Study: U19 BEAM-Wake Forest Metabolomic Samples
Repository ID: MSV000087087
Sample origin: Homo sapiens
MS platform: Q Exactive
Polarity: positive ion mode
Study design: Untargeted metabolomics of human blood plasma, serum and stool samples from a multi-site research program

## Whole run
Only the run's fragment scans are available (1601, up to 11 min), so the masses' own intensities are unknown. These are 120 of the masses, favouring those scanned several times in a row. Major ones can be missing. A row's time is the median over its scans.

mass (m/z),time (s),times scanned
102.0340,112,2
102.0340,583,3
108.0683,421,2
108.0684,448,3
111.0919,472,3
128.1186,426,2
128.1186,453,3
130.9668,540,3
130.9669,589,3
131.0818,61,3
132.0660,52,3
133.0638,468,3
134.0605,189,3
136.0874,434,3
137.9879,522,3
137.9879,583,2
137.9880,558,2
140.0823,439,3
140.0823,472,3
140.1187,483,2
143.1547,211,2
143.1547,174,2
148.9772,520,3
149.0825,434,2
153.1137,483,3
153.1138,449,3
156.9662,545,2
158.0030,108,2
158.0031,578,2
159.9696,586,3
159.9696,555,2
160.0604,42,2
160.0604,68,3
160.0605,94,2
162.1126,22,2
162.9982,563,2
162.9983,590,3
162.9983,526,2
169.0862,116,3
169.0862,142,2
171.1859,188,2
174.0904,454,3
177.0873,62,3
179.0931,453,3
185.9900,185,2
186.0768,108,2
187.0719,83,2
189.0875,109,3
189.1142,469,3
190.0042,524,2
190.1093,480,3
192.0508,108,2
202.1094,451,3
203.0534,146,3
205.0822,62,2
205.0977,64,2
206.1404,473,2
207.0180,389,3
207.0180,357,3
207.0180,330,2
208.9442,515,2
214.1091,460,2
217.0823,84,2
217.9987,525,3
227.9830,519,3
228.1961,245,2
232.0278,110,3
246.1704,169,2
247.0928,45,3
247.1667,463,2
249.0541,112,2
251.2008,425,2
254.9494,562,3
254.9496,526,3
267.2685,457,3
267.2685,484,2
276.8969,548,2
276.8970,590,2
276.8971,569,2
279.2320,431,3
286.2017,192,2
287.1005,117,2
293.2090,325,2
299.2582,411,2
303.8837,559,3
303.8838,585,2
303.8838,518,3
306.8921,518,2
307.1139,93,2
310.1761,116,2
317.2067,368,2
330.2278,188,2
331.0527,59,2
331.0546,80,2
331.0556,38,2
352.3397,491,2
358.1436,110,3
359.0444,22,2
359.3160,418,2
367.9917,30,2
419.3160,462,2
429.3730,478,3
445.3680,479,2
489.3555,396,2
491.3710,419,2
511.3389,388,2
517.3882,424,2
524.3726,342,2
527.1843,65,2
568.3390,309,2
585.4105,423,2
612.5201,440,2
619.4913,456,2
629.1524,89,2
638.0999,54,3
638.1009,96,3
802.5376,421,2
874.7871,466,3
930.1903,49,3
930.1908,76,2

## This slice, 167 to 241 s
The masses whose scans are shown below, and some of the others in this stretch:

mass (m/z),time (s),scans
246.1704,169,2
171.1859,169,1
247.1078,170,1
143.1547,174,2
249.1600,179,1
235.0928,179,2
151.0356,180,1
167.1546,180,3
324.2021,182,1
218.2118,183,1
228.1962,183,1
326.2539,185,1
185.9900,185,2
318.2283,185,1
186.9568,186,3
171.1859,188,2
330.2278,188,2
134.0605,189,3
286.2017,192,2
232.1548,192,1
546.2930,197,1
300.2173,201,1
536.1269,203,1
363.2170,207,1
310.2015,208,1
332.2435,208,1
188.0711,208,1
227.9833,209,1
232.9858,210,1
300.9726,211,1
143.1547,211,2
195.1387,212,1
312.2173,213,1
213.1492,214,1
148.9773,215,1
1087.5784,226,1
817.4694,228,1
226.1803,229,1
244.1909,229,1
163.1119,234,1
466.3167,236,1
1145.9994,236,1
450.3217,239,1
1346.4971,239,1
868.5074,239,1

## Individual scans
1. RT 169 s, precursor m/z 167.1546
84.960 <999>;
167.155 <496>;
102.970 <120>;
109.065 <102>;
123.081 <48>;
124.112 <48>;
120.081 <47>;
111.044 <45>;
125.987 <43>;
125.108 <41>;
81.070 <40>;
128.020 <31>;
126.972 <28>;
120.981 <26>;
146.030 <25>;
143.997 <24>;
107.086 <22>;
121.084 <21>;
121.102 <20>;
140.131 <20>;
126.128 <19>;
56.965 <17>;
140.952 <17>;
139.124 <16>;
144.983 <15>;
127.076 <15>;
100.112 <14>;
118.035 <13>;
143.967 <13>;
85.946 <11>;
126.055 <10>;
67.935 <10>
Best ion formula, uncertain: C10H19N2+. The call may need more than this one scan. Some main peaks are unassigned, so the spectrum may be mixed.

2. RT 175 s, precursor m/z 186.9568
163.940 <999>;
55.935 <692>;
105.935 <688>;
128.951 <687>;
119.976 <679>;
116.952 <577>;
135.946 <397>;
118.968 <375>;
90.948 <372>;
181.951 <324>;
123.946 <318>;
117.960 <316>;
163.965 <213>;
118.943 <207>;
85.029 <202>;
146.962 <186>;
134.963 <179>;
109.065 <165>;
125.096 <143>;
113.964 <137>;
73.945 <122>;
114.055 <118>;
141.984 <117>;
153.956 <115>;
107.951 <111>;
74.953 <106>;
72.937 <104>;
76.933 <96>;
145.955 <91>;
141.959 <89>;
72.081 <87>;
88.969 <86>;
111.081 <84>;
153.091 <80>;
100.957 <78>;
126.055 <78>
Likely inorganic or metal-containing ion.

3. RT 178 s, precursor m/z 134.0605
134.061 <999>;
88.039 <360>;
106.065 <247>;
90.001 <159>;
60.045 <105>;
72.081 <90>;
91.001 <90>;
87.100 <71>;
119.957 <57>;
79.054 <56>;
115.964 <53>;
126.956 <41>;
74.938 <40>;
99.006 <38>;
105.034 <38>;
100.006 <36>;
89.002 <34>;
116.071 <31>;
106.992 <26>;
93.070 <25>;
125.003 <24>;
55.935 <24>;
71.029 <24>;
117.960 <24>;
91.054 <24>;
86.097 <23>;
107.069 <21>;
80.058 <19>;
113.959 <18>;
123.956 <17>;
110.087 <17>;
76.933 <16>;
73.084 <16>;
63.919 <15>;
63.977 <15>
Likely formula C8H7NO ([M+H]+, ion C8H8NO+).

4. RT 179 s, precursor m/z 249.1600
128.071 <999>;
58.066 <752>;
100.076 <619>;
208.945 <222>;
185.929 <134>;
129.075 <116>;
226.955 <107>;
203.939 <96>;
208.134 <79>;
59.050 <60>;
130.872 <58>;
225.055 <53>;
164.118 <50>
Best ion formula, uncertain: C14H21N2O2+.
Annotated peaks: 208.134 C12H18NO2+ loss of C2H3N; 128.071 C6H10NO2+; 100.076 C5H10NO+; 59.050 C3H7O+; 58.066 C3H8N+
Ranked candidates for C14H20N2O2 [M+H]+: 2-[acetyl(ethyl)amino]-N-(2,6-dimethylphenyl)acetamide, CCN(CC(=O)Nc1c(C)cccc1C)C(C)=O 0.08; CCC(NC(C)=O)C(=O)Nc1c(C)cccc1C (in silico) 0.03; other 0.89

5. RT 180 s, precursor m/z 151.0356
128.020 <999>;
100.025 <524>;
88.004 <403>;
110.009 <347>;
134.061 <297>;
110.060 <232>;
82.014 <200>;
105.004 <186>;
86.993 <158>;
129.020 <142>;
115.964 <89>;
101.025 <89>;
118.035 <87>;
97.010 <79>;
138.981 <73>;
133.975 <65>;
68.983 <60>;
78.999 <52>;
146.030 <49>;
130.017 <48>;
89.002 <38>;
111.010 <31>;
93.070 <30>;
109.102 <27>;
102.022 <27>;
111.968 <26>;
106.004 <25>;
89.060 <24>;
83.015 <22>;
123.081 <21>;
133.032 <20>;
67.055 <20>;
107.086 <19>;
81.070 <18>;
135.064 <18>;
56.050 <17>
Likely magnesium adduct ion: MgC5H7N2O2+. A better scan would help confirm this.

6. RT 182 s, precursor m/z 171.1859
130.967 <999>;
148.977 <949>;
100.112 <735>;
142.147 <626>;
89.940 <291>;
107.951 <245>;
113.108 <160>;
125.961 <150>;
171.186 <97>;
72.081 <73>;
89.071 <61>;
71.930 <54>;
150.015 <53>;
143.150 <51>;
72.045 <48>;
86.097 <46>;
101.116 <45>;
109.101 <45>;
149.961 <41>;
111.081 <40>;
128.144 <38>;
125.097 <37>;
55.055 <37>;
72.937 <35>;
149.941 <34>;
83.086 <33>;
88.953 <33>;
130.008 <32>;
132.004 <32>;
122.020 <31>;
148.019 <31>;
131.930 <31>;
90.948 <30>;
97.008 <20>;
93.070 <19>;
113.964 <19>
The ion is C10H23N2+. A better scan would help confirm this. Some main peaks are unassigned, so the spectrum may be mixed.

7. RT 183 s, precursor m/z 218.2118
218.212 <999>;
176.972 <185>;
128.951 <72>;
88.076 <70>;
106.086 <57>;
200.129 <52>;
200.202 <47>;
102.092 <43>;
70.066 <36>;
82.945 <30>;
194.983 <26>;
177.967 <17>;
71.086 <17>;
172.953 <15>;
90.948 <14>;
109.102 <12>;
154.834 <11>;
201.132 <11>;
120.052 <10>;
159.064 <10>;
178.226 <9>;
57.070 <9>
The ion is C12H28NO2+.

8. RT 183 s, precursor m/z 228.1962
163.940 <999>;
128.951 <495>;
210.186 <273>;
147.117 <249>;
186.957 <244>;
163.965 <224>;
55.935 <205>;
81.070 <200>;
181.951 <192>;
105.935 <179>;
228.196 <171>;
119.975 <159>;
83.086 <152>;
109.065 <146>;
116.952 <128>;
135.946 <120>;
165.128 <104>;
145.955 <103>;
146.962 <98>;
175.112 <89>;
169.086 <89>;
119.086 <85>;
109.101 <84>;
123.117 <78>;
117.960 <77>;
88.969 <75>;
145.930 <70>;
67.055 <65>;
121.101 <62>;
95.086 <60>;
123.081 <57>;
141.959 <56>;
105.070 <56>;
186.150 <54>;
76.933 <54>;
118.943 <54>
Likely inorganic or metal-containing ion.

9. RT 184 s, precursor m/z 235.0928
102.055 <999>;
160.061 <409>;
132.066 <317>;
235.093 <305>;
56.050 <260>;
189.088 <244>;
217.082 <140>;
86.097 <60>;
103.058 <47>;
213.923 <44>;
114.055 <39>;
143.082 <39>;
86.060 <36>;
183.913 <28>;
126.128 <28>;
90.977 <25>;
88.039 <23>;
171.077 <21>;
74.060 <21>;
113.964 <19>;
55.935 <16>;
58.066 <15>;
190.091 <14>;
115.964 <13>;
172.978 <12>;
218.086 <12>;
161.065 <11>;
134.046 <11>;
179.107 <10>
Likely Ethylenediaminetriacetic acid, O=C(O)CNCCN(CC(=O)O)CC(=O)O (C8H14N2O6, [M+H]+). Likely class: Carboxylic acids and derivatives.
Annotated peaks: 235.093 C8H15N2O6+ precursor; 217.082 C8H13N2O5+ loss of H2O; 189.088 C7H13N2O4+ loss of CH2O2; 160.061 C6H10NO4+ (piece *CCN(CC(=O)O)CC(=O)O); 132.066 C5H10NO3+; 102.055 C4H8NO2+ (piece *CCNCC(=O)O); 86.097 C5H12N+; 56.050 C3H6N+
Ranked candidates for C8H14N2O6 [M+H]+: Ethylenediaminetriacetic acid, O=C(O)CNCCN(CC(=O)O)CC(=O)O 0.71; other 0.29

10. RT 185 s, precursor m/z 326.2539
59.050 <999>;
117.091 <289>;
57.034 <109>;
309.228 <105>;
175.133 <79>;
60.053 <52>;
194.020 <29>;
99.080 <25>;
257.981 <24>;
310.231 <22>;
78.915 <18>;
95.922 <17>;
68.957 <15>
Likely PPG (5), CC(O)COC(C)COC(C)COC(C)COC(C)CO (C15H32O6, [M+NH4]+). Likely class: Organooxygen compounds.
Annotated peaks: 309.228 C15H33O6+ loss of NH3; 175.133 C9H19O3+; 117.091 C6H13O2+; 59.050 C3H7O+; 57.034 C3H5O+
Ranked candidates for C15H32O6 [M+NH4]+: PPG (5), CC(O)COC(C)COC(C)COC(C)COC(C)CO 0.70; OCCCOCCCOCCCOCCCOCCCO 0.09; CC(O)COCC(C)OC(C)COCC(C)OC(C)CO 0.03; other 0.18

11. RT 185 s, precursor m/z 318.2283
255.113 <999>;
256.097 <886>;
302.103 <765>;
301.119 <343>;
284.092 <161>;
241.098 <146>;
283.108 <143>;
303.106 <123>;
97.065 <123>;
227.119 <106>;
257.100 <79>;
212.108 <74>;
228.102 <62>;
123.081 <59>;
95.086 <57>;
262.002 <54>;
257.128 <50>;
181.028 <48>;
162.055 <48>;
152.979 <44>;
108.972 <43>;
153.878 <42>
The ion is C16H32NO5+. A better scan would help confirm this. Some main peaks are unassigned, so the spectrum may be mixed.

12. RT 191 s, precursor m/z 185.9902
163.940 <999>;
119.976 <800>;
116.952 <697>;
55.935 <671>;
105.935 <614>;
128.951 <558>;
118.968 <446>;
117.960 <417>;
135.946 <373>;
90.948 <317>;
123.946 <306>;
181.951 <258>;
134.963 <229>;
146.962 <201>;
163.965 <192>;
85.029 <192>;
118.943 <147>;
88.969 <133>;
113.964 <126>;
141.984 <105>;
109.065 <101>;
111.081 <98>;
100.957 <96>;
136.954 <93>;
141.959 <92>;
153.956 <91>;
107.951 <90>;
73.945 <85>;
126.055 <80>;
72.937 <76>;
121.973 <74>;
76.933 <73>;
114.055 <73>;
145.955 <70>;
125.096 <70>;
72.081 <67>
Likely inorganic or metal-containing ion.

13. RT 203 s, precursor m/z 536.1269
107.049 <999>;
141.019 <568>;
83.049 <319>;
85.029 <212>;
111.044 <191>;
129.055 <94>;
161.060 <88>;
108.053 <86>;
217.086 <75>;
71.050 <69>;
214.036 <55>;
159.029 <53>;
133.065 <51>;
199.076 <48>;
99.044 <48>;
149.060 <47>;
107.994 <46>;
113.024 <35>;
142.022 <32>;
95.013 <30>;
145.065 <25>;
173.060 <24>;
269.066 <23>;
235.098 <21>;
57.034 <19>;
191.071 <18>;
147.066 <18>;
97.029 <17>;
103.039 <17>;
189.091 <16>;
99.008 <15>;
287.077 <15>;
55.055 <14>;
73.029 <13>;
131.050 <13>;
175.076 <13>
Small ions: 159.029 C6H7O5+, 141.019 C6H5O4+, 129.055 C6H9O3+, 111.044 C6H7O2+, 107.049 C7H7O+, 85.029 C4H5O2+, 83.049 C5H7O+, 71.050 C4H7O+.

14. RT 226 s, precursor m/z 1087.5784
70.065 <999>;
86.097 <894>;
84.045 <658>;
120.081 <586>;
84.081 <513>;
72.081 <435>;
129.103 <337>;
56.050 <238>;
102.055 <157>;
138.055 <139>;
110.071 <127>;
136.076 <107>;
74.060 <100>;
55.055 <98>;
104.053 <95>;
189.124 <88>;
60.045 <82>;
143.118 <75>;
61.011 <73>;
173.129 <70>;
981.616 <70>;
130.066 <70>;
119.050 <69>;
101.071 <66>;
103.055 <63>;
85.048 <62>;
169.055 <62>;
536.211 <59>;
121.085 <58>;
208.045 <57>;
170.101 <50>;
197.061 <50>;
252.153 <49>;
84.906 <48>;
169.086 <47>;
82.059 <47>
Small ions: 173.129 C8H17N2O2+, 143.118 C7H15N2O+, 138.055 C7H8NO2+, 136.076 C8H10NO+, 130.066 C9H8N+, 129.103 C6H13N2O+, 120.081 C8H10N+, 110.071 C5H8N3+, 103.055 C8H7+, 102.055 C4H8NO2+, 101.071 C4H9N2O+, 86.097 C5H12N+, 84.081 C5H10N+, 84.045 C4H6NO+, 74.060 C3H8NO+, 72.081 C4H10N+, 70.065 C4H8N+, 60.045 C2H6NO+, 56.050 C3H6N+, 55.055 C4H7+.

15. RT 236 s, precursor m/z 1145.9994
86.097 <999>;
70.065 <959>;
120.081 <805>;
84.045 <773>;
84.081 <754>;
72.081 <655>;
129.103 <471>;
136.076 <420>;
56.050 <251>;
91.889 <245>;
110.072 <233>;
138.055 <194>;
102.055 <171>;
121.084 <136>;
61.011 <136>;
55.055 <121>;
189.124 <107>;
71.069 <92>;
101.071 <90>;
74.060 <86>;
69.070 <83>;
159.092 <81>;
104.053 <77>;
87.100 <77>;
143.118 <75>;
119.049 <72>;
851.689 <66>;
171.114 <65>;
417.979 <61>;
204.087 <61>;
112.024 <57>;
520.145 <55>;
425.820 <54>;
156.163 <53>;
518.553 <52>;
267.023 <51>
Small ions: 171.114 C8H15N2O2+, 159.092 C10H11N2+, 143.118 C7H15N2O+, 138.055 C7H8NO2+, 136.076 C8H10NO+, 129.103 C6H13N2O+, 120.081 C8H10N+, 110.072 C5H8N3+, 102.055 C4H8NO2+, 101.071 C4H9N2O+, 86.097 C5H12N+, 84.081 C5H10N+, 84.045 C4H6NO+, 74.060 C3H8NO+, 72.081 C4H10N+, 70.065 C4H8N+, 69.070 C5H9+, 56.050 C3H6N+, 55.055 C4H7+.

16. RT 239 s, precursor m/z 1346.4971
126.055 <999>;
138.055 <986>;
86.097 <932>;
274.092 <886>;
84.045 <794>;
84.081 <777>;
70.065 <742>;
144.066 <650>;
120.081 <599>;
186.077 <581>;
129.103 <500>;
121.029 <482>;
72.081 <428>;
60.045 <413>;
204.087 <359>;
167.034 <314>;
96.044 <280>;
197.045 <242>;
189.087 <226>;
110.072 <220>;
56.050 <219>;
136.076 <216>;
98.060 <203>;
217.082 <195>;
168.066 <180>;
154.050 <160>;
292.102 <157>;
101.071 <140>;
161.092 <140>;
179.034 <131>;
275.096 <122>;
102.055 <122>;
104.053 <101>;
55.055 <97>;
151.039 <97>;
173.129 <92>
Small ions: 173.129 C8H17N2O2+, 168.066 C8H10NO3+, 161.092 C6H13N2O3+, 154.050 C7H8NO3+, 144.066 C6H10NO3+, 138.055 C7H8NO2+, 136.076 C8H10NO+, 129.103 C6H13N2O+, 126.055 C6H8NO2+, 120.081 C8H10N+, 110.072 C5H8N3+, 102.055 C4H8NO2+, 101.071 C4H9N2O+, 98.060 C5H8NO+, 96.044 C5H6NO+, 86.097 C5H12N+, 84.081 C5H10N+, 84.045 C4H6NO+, 72.081 C4H10N+, 70.065 C4H8N+, 60.045 C2H6NO+, 56.050 C3H6N+, 55.055 C4H7+.

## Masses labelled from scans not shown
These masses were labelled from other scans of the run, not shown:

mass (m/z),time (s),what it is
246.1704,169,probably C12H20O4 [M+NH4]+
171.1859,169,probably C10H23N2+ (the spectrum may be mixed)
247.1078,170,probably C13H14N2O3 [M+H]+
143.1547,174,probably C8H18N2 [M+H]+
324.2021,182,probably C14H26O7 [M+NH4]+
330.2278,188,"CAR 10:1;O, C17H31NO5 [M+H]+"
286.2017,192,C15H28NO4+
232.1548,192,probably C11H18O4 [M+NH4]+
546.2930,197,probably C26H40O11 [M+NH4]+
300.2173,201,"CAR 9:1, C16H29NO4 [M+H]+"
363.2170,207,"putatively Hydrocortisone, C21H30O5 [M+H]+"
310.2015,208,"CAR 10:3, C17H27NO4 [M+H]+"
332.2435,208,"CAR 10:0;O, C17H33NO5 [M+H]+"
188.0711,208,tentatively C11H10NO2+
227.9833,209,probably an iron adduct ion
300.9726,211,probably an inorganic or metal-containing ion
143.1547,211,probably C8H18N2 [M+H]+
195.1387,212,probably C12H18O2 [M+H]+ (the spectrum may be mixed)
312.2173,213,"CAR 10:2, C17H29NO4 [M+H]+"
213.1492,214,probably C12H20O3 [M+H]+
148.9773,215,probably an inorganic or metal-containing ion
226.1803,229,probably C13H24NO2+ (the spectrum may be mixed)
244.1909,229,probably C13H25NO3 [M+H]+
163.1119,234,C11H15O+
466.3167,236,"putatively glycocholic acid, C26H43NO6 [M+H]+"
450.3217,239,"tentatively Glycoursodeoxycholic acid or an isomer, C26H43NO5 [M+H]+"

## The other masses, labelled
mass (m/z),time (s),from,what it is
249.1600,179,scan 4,tentatively C14H21N2O2+
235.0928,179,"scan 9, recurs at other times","likely Ethylenediaminetriacetic acid, C8H14N2O6 [M+H]+ (perhaps background, or a peak's tail)"
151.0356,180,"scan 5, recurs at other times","probably a magnesium adduct ion (perhaps background, or a peak's tail)"
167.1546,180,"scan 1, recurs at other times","tentatively C10H19N2+ (the spectrum may be mixed) (perhaps background, or a peak's tail)"
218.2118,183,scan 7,probably C12H28NO2+
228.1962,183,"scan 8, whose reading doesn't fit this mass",unassigned
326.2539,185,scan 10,"likely PPG (5), C15H32O6 [M+NH4]+, usually a lab contaminant"
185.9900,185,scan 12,probably an inorganic or metal-containing ion
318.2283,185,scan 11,probably C16H32NO5+ (the spectrum may be mixed)
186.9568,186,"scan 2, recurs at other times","probably an inorganic or metal-containing ion (perhaps background, or a peak's tail)"
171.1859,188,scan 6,probably C10H23N2+ (the spectrum may be mixed)
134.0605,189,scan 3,probably C8H7NO [M+H]+
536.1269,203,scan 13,unassigned
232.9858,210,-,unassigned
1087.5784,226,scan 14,unassigned
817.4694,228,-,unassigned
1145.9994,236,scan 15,unassigned
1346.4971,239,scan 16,unassigned
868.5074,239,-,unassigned